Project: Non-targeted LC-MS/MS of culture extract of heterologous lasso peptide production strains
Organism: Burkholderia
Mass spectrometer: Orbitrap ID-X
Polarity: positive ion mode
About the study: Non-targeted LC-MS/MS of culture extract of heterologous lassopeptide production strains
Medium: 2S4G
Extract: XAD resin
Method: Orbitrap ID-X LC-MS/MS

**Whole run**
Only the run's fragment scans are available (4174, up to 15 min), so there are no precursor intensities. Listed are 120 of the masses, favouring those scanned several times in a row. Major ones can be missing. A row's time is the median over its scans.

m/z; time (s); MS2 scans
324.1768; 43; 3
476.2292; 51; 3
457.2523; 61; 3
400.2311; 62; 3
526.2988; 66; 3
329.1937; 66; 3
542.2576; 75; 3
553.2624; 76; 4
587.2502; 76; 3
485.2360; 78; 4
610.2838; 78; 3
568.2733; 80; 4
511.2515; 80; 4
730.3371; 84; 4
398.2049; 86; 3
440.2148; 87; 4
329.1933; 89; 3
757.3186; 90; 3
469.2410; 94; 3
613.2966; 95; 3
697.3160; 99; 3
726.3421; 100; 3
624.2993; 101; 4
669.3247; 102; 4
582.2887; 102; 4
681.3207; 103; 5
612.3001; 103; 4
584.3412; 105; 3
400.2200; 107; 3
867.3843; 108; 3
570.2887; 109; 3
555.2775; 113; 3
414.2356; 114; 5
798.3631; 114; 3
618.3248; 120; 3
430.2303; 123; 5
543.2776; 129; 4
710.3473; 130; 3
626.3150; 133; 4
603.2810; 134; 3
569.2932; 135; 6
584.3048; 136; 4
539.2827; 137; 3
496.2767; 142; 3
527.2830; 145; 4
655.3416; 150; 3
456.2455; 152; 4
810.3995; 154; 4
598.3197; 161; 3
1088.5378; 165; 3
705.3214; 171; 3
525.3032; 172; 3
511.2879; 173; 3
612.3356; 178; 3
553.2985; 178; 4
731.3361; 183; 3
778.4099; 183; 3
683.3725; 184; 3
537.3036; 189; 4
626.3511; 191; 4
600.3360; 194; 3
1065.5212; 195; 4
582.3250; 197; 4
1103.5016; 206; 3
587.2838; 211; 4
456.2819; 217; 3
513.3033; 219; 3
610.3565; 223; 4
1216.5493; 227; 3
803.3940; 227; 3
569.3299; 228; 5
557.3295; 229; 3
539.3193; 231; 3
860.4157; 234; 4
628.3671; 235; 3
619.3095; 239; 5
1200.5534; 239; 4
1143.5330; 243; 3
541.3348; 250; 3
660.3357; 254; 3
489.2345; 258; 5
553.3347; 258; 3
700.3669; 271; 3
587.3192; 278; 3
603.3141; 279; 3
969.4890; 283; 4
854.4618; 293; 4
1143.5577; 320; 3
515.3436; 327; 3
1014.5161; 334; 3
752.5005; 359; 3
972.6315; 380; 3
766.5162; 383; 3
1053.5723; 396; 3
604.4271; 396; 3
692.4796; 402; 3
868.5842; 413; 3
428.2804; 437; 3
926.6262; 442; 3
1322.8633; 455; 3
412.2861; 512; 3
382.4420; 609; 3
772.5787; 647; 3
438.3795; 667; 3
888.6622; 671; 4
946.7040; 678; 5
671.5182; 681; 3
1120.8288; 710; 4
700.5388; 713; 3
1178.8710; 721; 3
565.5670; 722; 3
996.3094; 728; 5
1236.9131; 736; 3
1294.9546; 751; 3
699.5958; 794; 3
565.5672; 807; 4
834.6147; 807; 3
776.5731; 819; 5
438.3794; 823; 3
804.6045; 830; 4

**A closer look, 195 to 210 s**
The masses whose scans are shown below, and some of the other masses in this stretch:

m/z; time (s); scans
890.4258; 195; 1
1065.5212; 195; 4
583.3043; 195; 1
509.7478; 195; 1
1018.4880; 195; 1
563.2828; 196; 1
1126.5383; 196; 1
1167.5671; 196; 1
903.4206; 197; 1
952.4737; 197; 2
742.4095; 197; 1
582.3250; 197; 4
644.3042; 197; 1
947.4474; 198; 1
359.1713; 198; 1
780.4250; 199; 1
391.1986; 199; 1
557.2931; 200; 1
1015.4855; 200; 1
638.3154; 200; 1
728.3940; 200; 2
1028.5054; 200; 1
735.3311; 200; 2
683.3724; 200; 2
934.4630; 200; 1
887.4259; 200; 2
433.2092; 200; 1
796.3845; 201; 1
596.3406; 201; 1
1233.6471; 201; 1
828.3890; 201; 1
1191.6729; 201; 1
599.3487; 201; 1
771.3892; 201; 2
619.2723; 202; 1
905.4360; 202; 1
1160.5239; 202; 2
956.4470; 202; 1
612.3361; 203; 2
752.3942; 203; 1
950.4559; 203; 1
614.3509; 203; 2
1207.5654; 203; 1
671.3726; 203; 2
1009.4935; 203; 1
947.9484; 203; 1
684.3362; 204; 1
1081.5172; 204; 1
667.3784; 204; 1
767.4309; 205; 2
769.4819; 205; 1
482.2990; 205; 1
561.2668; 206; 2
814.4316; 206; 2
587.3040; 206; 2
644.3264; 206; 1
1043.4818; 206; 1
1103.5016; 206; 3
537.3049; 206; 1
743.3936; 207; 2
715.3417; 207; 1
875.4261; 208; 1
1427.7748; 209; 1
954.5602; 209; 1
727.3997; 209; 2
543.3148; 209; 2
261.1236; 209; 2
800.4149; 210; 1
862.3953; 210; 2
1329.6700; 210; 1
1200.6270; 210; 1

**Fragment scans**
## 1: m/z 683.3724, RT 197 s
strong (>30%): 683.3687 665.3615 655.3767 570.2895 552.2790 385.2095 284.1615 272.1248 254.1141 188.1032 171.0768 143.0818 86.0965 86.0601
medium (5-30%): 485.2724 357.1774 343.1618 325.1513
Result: Ion formula probably C30H51N8O10+. This ion alone may not settle the call. Confidence 0.71.
Peaks: 683.3687 C30H51N8O10+ (precursor) | 665.3615 C30H49N8O9+ | 655.3767 C29H51N8O9+ | 570.2895 C24H40N7O9+ | 485.2724 C21H37N6O7+ | 188.1032 C7H14N3O3+ | 171.0768 C7H11N2O3+ | 143.0818 C6H11N2O2+ | 86.0965 C5H12N+ | 86.0601 C4H8NO+

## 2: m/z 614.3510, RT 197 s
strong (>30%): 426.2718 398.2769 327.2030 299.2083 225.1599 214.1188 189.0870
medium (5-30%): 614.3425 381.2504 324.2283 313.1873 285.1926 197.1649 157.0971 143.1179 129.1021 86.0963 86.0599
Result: Ion C27H48N7O9+, likely [M+H]+ of C27H47N7O9; structure open. Confidence 0.90.
Peaks: 398.2769 C19H36N5O4+ | 381.2504 C19H33N4O4+ | 324.2283 C17H30N3O3+ | 313.1873 C14H25N4O4+ | 299.2083 C14H27N4O3+ | 285.1926 C13H25N4O3+ | 225.1599 C12H21N2O2+ | 214.1188 C9H16N3O3+ | 197.1649 C11H21N2O+ | 189.0870 C7H13N2O4+ | 157.0971 C7H13N2O2+ | 143.1179 C7H15N2O+ | 129.1021 C6H13N2O+ | 86.0963 C5H12N+ | 86.0599 C4H8NO+

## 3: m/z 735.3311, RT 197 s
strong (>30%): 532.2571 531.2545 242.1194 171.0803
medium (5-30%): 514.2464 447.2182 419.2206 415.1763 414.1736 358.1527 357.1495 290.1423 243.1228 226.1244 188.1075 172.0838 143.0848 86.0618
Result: Ion formula probably C32H47N8O12+. This scan alone may not settle the call. Confidence 0.74.
Peaks: 415.1763 C23H27O7+ | 188.1075 C12H14NO+ | 171.0803 C12H11O+ | 143.0848 C11H11+

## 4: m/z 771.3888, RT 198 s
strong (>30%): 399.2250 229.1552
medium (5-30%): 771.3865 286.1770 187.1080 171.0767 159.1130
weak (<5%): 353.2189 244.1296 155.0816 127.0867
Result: Ion formula probably C33H55N8O13+. Confidence 0.54.
Peaks: 771.3865 C33H55N8O13+ (precursor) | 229.1552 C11H21N2O3+ | 187.1080 C8H15N2O3+ | 171.0767 C7H11N2O3+ | 159.1130 C7H15N2O2+

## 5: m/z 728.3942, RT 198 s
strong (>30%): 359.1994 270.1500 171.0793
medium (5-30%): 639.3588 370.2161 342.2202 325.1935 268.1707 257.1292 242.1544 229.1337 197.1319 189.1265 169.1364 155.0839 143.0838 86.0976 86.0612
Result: Ion C31H54N9O11+, likely [M+H]+ of C31H53N9O11; structure open. Confidence 0.80.
Peaks: 639.3588 C29H49N7O9+• | 342.2202 C9H28N9O5+ | 325.1935 C9H25N8O5+ | 270.1500 C17H20NO2+ | 268.1707 C18H22NO+ | 257.1292 C15H17N2O2+ | 242.1544 C16H20NO+ | 229.1337 C14H17N2O+ | 197.1319 C15H17+ | 171.0793 C10H9N3+•

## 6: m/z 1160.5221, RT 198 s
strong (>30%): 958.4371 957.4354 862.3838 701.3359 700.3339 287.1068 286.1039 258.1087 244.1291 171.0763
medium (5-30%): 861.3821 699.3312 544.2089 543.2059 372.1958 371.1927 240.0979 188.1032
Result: Small ions: 171.0763 C7H11N2O3+. No formula scored well. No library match.

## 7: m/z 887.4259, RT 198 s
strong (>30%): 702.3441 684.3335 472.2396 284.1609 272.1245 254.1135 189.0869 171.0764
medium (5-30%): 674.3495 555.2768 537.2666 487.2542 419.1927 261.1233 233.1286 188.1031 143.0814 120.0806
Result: Ion C40H59N10O13+, likely [M+H]+ of C40H58N10O13; structure open. This scan alone may not settle the call. Confidence 0.84.
Peaks: 261.1233 C14H17N2O3+ | 254.1135 C11H16N3O4+ | 233.1286 C13H17N2O2+ | 189.0869 C7H13N2O4+ | 188.1031 C7H14N3O3+ | 171.0764 C7H11N2O3+ | 143.0814 C6H11N2O2+ | 120.0806 C8H10N+

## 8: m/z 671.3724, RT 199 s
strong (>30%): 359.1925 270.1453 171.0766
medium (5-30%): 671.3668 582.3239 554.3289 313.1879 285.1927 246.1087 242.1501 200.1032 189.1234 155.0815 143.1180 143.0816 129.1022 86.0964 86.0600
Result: Small ions: 171.0766 C7H11N2O3+, 143.1180 C7H15N2O+, 143.0816 C6H11N2O2+, 129.1022 C6H13N2O+, 86.0964 C5H12N+, 86.0600 C4H8NO+. No formula scored well. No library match.

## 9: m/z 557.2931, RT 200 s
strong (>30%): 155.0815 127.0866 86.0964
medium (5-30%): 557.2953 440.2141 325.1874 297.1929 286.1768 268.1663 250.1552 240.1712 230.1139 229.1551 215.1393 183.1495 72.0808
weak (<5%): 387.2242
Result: Ion formula probably C24H41N6O9+. Confidence 0.56.
Peaks: 557.2953 C24H41N6O9+ (precursor) | 440.2141 C19H30N5O7+ | 387.2242 C17H31N4O6+ | 325.1874 C15H25N4O4+ | 297.1929 C14H25N4O3+ | 286.1768 C13H24N3O4+ | 268.1663 C13H22N3O3+ | 250.1552 C13H20N3O2+ | 240.1712 C12H22N3O2+ | 230.1139 C9H16N3O4+ | 229.1551 C11H21N2O3+ | 215.1393 C10H19N2O3+ | 183.1495 C10H19N2O+ | 86.0964 C5H12N+ | 72.0808 C4H10N+

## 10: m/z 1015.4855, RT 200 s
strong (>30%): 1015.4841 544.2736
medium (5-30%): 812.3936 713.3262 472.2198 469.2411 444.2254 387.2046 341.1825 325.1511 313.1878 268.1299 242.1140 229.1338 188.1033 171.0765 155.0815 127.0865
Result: Small ions: 171.0765 C7H11N2O3+. No formula scored well. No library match.

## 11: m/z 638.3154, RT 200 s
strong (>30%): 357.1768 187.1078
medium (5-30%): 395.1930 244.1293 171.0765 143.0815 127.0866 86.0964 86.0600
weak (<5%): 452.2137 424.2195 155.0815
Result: Ion C28H44N7O10+, likely [M+H]+ of C28H43N7O10; structure open. Confidence 0.86.
Peaks: 452.2137 C20H30N5O7+ | 244.1293 C10H18N3O4+ | 187.1078 C8H15N2O3+ | 171.0765 C7H11N2O3+ | 143.0815 C6H11N2O2+ | 86.0964 C5H12N+ | 86.0600 C4H8NO+

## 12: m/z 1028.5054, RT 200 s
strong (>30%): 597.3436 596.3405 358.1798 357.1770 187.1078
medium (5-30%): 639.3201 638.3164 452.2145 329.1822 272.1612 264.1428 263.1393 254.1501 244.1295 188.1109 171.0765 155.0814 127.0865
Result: Small ions: 171.0765 C7H11N2O3+. No formula scored well. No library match.

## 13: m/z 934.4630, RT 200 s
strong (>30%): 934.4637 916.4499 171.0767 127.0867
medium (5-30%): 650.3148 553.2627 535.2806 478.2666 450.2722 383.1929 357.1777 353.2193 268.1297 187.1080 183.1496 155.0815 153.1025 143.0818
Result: Mass differences fit H2O to 916.4499. Small ions: 171.0767 C7H11N2O3+, 153.1025 C8H13N2O+, 143.0818 C6H11N2O2+. No formula scored well. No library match.

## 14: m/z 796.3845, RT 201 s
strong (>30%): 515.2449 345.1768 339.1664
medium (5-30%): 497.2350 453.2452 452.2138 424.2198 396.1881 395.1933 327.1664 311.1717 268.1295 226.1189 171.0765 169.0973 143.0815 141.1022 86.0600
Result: Ion formula probably C34H54N9O13+. Confidence 0.67.
Peaks: 226.1189 C10H16N3O3+ | 171.0765 C7H11N2O3+ | 169.0973 C8H13N2O2+ | 143.0815 C6H11N2O2+ | 141.1022 C7H13N2O+ | 86.0600 C4H8NO+

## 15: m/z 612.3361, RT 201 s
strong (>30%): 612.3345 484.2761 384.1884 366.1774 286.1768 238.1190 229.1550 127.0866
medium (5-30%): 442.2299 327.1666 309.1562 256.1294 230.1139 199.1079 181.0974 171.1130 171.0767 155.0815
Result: Ion C27H46N7O9+, likely [M+H]+ of C27H45N7O9; structure open. Confidence 0.94.
Peaks: 612.3345 C27H46N7O9+ (precursor) | 484.2761 C22H38N5O7+ | 442.2299 C19H32N5O7+ | 384.1884 C16H26N5O6+ | 309.1562 C14H21N4O4+ | 256.1294 C11H18N3O4+ | 238.1190 C11H16N3O3+ | 230.1139 C9H16N3O4+ | 229.1550 C11H21N2O3+ | 199.1079 C9H15N2O3+ | 181.0974 C9H13N2O2+ | 171.1130 C8H15N2O2+ | 171.0767 C7H11N2O3+

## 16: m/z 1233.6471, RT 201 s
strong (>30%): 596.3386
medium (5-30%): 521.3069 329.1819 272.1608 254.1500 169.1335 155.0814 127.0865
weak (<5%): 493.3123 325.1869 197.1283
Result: Small ions: 169.1335 C9H17N2O+. No formula scored well. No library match.

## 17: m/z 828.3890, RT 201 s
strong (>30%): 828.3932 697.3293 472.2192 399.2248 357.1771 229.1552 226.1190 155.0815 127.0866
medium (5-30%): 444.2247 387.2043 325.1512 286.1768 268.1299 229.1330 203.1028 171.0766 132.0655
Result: Small ions: 171.0766 C7H11N2O3+, 132.0655 C5H10NO3+. No formula scored well. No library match.

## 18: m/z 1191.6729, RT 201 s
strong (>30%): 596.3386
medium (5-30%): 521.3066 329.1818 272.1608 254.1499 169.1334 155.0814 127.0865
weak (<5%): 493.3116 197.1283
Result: Ion formula probably C54H91N14O16+. This ion alone may not settle the call. Some main peaks are unassigned, so the spectrum may be mixed.

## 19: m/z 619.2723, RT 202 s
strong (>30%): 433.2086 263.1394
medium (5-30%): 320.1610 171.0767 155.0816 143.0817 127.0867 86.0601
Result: Ion formula probably C28H39N6O10+. This ion alone may not settle the call. Confidence 0.53.
Peaks: 320.1610 C16H22N3O4+ | 263.1394 C14H19N2O3+ | 171.0767 C7H11N2O3+ | 143.0817 C6H11N2O2+ | 86.0601 C4H8NO+

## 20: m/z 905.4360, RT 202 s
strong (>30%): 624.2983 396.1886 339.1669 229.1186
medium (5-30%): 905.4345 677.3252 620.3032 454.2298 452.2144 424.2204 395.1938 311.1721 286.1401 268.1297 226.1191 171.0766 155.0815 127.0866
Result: Ion formula probably C40H61N10O14+. This ion alone may not settle the call. Confidence 0.78.
Peaks: 905.4345 C40H61N10O14+ (precursor) | 229.1186 C10H17N2O4+ | 226.1191 C10H16N3O3+ | 171.0766 C7H11N2O3+

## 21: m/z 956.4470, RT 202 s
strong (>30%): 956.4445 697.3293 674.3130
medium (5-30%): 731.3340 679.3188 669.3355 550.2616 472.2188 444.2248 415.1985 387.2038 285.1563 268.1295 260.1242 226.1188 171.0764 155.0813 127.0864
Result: Small ions: 171.0764 C7H11N2O3+. No formula scored well. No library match.

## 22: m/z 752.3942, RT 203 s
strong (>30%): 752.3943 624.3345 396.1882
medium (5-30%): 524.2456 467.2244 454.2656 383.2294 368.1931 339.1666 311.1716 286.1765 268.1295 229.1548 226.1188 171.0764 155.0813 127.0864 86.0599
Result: Small ions: 171.0764 C7H11N2O3+, 86.0599 C4H8NO+. No formula scored well. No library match.

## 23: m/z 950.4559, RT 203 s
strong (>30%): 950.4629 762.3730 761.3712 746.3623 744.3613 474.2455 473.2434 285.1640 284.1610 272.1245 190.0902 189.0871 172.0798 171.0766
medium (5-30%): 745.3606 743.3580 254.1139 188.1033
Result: Small ions: 171.0766 C7H11N2O3+. No formula scored well. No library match.

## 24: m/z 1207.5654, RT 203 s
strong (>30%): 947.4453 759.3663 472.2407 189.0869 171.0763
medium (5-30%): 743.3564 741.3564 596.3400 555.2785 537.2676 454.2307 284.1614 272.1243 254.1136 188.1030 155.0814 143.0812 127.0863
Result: Small ions: 171.0763 C7H11N2O3+, 143.0812 C6H11N2O2+. No formula scored well. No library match.

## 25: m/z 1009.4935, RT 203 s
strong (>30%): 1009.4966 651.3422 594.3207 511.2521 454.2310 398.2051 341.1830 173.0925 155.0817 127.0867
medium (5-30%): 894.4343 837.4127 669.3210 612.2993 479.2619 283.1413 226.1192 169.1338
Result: Small ions: 173.0925 C7H13N2O3+, 169.1338 C9H17N2O+. No formula scored well. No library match.

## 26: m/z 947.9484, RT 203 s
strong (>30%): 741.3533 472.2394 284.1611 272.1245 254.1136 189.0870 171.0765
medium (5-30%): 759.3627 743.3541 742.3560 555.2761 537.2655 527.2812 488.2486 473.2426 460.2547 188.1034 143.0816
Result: Small ions: 171.0765 C7H11N2O3+, 143.0816 C6H11N2O2+. No formula scored well. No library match.

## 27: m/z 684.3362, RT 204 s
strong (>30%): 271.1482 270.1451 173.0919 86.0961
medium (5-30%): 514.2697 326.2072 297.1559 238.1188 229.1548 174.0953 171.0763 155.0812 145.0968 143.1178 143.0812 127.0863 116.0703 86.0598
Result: Small ions: 173.0919 C7H13N2O3+, 171.0763 C7H11N2O3+, 145.0968 C6H13N2O2+, 143.1178 C7H15N2O+, 143.0812 C6H11N2O2+, 116.0703 C5H10NO2+, 86.0961 C5H12N+, 86.0598 C4H8NO+. No formula scored well. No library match.

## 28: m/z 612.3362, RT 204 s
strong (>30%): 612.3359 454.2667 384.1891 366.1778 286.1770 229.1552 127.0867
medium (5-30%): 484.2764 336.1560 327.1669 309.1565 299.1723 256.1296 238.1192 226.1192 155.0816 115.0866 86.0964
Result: Ion C27H46N7O9+, likely [M+H]+ of C27H45N7O9; structure open. Confidence 0.92.
Peaks: 612.3359 C27H46N7O9+ (precursor) | 484.2764 C22H38N5O7+ | 454.2667 C21H36N5O6+ | 384.1891 C16H26N5O6+ | 366.1778 C16H24N5O5+ | 327.1669 C14H23N4O5+ | 309.1565 C14H21N4O4+ | 299.1723 C13H23N4O4+ | 238.1192 C11H16N3O3+ | 229.1552 C11H21N2O3+ | 226.1192 C10H16N3O3+ | 115.0866 C5H11N2O+ | 86.0964 C5H12N+

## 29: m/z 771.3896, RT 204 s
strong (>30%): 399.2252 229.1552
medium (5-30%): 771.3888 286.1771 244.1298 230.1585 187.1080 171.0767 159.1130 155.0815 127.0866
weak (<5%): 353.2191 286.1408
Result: Ion formula probably C33H55N8O13+. Confidence 0.54.
Peaks: 771.3888 C33H55N8O13+ (precursor) | 229.1552 C11H21N2O3+ | 187.1080 C8H15N2O3+ | 171.0767 C7H11N2O3+ | 159.1130 C7H15N2O2+

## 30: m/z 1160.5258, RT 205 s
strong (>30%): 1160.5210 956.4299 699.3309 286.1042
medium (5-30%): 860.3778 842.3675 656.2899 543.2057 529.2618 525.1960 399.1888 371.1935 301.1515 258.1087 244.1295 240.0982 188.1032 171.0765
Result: Small ions: 171.0765 C7H11N2O3+. No formula scored well. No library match.

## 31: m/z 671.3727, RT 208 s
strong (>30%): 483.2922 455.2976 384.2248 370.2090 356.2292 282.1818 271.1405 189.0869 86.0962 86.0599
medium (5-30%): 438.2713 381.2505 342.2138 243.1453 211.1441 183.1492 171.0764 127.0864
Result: Small ions: 171.0764 C7H11N2O3+, 86.0962 C5H12N+, 86.0599 C4H8NO+. No formula scored well. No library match.

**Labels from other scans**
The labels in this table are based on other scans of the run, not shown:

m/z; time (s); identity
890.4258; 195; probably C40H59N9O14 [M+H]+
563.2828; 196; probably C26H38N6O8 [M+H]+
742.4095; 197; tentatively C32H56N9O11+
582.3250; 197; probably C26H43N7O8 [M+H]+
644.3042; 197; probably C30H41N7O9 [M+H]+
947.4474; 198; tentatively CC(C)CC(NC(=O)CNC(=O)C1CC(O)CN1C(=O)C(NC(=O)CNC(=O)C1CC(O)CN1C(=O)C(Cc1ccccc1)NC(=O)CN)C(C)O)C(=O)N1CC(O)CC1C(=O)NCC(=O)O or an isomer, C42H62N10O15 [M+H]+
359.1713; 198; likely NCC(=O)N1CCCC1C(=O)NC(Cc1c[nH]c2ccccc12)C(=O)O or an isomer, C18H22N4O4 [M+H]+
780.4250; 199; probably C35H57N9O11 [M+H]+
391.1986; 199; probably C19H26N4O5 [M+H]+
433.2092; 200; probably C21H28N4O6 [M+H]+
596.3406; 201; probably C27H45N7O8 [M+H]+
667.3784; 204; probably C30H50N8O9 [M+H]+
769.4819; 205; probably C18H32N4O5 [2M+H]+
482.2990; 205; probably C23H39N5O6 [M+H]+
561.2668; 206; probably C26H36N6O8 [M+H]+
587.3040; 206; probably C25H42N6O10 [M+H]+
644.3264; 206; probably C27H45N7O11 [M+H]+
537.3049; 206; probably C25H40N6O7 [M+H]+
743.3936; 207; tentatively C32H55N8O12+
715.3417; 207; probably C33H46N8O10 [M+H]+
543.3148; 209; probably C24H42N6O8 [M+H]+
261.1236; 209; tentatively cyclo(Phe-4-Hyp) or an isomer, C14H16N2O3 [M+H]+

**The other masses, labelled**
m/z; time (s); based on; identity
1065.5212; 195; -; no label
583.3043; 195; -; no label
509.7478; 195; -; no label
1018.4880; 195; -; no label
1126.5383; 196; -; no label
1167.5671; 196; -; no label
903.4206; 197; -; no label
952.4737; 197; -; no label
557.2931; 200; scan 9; tentatively C24H41N6O9+
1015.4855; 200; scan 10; no label
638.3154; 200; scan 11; probably C28H43N7O10 [M+H]+
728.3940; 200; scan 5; probably C31H53N9O11 [M+H]+
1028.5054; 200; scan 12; no label
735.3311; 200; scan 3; tentatively C32H47N8O12+
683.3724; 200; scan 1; tentatively C30H51N8O10+
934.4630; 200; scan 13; no label
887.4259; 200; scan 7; probably C40H58N10O13 [M+H]+
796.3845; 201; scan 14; tentatively C34H54N9O13+
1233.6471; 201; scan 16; no label
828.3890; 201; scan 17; no label
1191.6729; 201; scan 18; tentatively C54H91N14O16+ (the spectrum may be mixed)
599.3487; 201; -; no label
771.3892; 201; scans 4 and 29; tentatively C33H55N8O13+
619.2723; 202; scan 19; tentatively C28H39N6O10+
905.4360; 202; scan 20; tentatively C40H61N10O14+
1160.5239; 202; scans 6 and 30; no label
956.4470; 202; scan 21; no label
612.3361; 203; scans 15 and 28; probably C27H45N7O9 [M+H]+
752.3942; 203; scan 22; no label
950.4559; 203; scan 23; no label
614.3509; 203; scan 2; probably C27H47N7O9 [M+H]+
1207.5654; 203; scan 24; no label
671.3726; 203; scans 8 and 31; no label
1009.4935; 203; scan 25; no label
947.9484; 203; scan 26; no label
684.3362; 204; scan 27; no label
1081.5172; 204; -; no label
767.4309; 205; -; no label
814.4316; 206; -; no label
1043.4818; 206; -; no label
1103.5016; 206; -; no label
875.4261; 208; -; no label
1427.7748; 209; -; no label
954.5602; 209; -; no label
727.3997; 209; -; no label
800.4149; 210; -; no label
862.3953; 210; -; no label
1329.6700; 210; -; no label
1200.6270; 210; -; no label